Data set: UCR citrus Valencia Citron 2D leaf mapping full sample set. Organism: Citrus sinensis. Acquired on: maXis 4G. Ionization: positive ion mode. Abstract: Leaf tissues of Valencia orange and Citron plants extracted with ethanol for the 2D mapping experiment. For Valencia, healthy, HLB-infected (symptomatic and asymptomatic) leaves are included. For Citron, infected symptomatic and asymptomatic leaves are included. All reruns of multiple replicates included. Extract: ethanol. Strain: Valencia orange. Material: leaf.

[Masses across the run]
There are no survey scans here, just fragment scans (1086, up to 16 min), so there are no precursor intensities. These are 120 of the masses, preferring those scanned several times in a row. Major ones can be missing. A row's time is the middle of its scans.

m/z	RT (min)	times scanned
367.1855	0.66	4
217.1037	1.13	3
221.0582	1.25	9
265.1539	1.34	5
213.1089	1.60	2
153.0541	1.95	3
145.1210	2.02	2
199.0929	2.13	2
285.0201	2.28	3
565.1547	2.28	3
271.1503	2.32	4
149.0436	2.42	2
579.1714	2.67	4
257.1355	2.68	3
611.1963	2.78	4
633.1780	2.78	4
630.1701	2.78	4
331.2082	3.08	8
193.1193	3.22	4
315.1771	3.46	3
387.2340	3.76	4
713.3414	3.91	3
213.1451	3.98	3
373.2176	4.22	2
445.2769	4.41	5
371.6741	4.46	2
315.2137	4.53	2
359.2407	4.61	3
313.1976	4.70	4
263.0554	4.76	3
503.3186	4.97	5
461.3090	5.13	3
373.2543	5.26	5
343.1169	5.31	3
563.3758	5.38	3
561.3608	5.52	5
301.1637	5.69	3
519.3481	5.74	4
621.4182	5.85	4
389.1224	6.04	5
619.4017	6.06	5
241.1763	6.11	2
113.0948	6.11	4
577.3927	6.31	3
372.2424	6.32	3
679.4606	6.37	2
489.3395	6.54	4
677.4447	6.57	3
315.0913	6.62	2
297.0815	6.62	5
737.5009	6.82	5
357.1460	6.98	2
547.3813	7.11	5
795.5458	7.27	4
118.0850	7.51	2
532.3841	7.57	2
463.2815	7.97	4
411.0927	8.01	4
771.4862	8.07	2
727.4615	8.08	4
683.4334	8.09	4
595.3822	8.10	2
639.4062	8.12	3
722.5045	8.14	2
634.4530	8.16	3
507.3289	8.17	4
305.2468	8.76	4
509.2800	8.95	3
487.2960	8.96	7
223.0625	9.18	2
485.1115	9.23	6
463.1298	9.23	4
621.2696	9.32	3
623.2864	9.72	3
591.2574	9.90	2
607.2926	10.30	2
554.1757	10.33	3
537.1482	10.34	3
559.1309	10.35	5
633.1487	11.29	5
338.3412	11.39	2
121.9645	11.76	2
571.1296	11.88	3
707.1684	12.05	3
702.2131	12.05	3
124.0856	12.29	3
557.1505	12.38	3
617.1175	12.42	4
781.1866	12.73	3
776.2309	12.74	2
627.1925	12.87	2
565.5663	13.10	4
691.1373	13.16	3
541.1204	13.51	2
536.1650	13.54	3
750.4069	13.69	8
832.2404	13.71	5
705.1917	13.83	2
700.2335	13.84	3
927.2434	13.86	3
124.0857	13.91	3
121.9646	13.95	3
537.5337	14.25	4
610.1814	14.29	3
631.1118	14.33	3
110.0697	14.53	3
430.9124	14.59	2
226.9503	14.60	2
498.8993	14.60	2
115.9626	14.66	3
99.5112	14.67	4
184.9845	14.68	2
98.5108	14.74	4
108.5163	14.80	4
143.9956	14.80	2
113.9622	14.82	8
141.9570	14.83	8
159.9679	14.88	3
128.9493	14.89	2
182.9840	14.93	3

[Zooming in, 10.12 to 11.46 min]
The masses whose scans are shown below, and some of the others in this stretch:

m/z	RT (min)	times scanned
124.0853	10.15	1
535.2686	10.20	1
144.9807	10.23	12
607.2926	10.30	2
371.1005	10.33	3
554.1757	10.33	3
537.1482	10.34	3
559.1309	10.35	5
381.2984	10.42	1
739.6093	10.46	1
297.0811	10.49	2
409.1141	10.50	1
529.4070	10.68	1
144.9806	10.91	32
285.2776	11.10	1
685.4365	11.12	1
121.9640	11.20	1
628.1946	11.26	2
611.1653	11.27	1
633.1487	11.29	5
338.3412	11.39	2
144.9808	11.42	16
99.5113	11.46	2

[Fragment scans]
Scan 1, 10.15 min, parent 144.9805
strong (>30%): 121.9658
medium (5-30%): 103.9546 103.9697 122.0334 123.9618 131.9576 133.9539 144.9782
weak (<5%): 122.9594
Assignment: Ion formula probably C2H7ClO3P+. A better scan would help confirm this. Some main peaks are unassigned, so the spectrum may be mixed.

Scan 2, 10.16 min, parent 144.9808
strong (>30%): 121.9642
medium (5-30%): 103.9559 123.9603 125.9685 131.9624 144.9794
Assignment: Reads as inorganic or metal-containing ion. (p = 0.80)

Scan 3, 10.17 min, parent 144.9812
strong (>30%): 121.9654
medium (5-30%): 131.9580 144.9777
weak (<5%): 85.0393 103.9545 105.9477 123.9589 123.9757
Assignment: Ion formula probably C2H7ClO3P+. A better scan would help confirm this. Some main peaks are unassigned, so the spectrum may be mixed.

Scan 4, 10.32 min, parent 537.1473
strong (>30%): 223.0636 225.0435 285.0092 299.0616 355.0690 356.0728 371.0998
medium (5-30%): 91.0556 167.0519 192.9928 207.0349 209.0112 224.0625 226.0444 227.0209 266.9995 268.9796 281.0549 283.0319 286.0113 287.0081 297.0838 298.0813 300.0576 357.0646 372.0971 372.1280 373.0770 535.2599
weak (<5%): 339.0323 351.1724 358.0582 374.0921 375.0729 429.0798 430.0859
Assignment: Reads as siloxane background ion. (p = 0.95)

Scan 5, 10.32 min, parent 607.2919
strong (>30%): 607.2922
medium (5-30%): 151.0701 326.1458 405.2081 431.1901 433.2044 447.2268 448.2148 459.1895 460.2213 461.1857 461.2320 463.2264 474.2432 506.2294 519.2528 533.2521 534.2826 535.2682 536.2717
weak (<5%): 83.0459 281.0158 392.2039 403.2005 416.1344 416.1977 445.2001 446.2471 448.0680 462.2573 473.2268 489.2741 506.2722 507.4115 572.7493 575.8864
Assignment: Ion formula probably C36H39N4O5+. A better scan would help confirm this. (p = 0.77).
Chance of each structure for C36H38N4O5 [M+H]+: C=CC1=C(C)C2=NC1=CC1=NC(=CC3=NC(=Cc4[nH]c(c(=C(C)O)c4C)=C2)C(C)=C3CCC(=O)OC)C(CCC(=O)OC)=C1C 15%; C=CC1=C(C)C2=NC1=Cc1[nH]c(c(=C(C)O)c1C)=CC1=NC(=CC3=NC(=C2)C(C)=C3CCC(=O)OC)C(CCC(=O)OC)=C1C 13%; C=Cc1c(C)c2cc3[nH]c(c(C)c3C=C)c(=O)c3nc(cc4[nH]c(cc1[nH]2)c(C)c4CCC(=O)OC)C(CCC(=O)OC)=C3C 8%; C=Cc1c(C)c2cc3nc(cc4[nH]c(cc5nc(cc1[nH]2)C1(C)OC51C=C)c(C)c4CCC(=O)OC)C(CCC(=O)OC)=C3C 7%; C=CC1=C(C)C2=NC1=CC1=C(O)C(C)(C=C)C(=CC3=NC(=CC4=NC(=C2)C(C)=C4CCC(=O)OC)C(CCC(=O)OC)=C3C)N1 4%; not listed 53%
Assigned peaks: 607.2922 = precursor; 535.2682 = C33H35N4O3+ loss of C3H4O2; 533.2521 = C33H33N4O3+ loss of C3H6O2; 506.2294 = C33H32NO4+; 474.2432 = C33H32NO2+; 473.2268 = C30H33O5+; 463.2264 = C32H31O3+; 461.2320 = C30H29N4O+; 460.2213 = C27H30N3O4+; 459.1895 = C27H27N2O5+; 446.2471 = C32H32NO+; 433.2044 = C28H25N4O+; 403.2005 = C25H27N2O3+; 151.0701 = C4H11N2O4+

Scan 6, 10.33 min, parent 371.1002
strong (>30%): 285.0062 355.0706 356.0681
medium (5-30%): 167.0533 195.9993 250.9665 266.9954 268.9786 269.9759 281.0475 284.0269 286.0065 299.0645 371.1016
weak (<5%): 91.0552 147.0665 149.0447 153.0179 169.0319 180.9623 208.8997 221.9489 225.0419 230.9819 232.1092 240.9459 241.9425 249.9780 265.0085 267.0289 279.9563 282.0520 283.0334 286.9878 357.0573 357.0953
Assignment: Reads as siloxane background ion. (p = 0.95)

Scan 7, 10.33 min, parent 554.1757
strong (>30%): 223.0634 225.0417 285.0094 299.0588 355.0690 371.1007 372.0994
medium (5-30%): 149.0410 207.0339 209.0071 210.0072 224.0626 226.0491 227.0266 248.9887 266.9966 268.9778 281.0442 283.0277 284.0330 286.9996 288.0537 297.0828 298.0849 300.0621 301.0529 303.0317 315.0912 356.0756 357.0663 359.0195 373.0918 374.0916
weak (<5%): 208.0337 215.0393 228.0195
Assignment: Reads as siloxane background ion. (p = 0.95)

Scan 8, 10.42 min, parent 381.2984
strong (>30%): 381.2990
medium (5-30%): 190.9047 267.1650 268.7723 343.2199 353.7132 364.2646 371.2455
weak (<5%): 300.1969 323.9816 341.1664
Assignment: Ion formula probably C21H42NaO4+. A better scan would help confirm this.

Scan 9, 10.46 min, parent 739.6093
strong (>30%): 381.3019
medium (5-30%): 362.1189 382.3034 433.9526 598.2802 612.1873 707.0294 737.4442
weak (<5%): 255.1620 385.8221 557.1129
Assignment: Tentatively the lipid MG 18:0 (C21H42O4, [2M+Na]+). This ion alone may not settle the call. (p = 0.54).
Assigned peaks: 381.3019 = C23H41O4+

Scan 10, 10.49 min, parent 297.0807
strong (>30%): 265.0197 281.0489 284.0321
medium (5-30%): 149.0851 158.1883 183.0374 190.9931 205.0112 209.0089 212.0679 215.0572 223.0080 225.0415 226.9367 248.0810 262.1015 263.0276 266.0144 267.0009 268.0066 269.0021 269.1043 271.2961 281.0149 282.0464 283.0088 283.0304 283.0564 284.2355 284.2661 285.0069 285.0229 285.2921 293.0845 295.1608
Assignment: Reads as siloxane background ion. A better scan would help confirm this. (p = 0.93)

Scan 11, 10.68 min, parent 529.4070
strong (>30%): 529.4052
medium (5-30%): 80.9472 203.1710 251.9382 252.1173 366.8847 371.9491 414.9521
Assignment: Ion formula probably C28H58NaO7+. This ion alone may not settle the call.

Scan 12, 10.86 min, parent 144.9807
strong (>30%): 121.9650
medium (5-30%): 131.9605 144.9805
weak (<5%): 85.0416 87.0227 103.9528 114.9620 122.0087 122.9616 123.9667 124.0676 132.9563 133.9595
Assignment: Reads as inorganic or metal-containing ion. (p = 0.80)

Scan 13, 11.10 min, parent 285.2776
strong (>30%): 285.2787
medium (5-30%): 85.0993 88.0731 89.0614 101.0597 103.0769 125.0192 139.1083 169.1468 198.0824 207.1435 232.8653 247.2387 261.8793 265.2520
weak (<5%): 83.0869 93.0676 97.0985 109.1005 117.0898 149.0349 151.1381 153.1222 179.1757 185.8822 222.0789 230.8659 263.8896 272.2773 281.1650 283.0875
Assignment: Composition C18H37O2+; not identified further.

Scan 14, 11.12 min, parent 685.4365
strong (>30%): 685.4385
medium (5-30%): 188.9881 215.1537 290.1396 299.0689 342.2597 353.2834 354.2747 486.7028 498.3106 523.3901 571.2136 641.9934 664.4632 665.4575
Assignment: Ion formula probably C42H63NaO4P+. This ion alone may not settle the call.

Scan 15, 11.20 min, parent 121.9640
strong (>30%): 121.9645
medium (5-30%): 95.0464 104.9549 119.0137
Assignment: Reads as inorganic or metal-containing ion. A better scan would help confirm this. (p = 0.56)

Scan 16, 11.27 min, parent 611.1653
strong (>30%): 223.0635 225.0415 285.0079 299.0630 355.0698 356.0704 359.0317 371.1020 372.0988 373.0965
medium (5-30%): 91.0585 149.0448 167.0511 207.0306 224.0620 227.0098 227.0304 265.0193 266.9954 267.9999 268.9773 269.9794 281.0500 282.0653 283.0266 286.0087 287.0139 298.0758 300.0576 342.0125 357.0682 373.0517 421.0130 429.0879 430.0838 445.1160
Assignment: Reads as siloxane background ion. (p = 0.95)

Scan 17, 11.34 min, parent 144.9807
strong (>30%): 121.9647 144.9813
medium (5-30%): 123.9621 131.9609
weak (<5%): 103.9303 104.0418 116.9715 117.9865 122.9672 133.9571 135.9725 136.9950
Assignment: Reads as inorganic or metal-containing ion. (p = 0.80)

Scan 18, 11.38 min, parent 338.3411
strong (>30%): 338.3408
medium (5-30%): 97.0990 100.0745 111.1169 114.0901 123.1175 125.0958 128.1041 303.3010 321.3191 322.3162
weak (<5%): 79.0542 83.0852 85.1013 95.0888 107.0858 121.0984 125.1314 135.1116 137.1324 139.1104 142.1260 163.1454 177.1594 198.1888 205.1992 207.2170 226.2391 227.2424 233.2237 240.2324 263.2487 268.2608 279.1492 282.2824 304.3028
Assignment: Composition C22H44NO+; not identified further.

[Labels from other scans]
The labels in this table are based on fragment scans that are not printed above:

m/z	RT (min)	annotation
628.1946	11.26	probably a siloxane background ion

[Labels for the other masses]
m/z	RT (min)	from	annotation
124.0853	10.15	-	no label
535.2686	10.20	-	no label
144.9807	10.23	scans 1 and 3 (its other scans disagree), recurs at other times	tentatively C2H7ClO3P+ (the spectrum may be mixed) (perhaps background, or a peak's tail)
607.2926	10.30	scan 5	tentatively C36H39N4O5+
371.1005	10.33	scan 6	probably a siloxane background ion
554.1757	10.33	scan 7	probably a siloxane background ion
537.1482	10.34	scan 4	probably a siloxane background ion
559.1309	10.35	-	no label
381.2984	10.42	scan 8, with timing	probably [M+Na]+ of the molecule that gives 739.6093 (tentatively MG 18:0)
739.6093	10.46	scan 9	tentatively MG 18:0, C21H42O4 [2M+Na]+
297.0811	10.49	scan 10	probably a siloxane background ion
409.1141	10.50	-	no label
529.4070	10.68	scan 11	tentatively C28H58NaO7+
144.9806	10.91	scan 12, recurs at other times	probably an inorganic or metal-containing ion (perhaps background, or a peak's tail)
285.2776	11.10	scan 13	probably C18H37O2+
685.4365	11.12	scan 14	tentatively C42H63NaO4P+
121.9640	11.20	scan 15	probably an inorganic or metal-containing ion
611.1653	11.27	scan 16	probably a siloxane background ion
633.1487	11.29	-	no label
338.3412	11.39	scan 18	probably C22H44NO+
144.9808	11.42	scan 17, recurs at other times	probably an inorganic or metal-containing ion (perhaps background, or a peak's tail)
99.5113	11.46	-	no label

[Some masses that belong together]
- At 10.46 min, 2 masses probably come from one molecule, tentatively MG 18:0 (C21H42O4): 739.6093 [2M+Na]+ and 381.2984 [M+Na]+.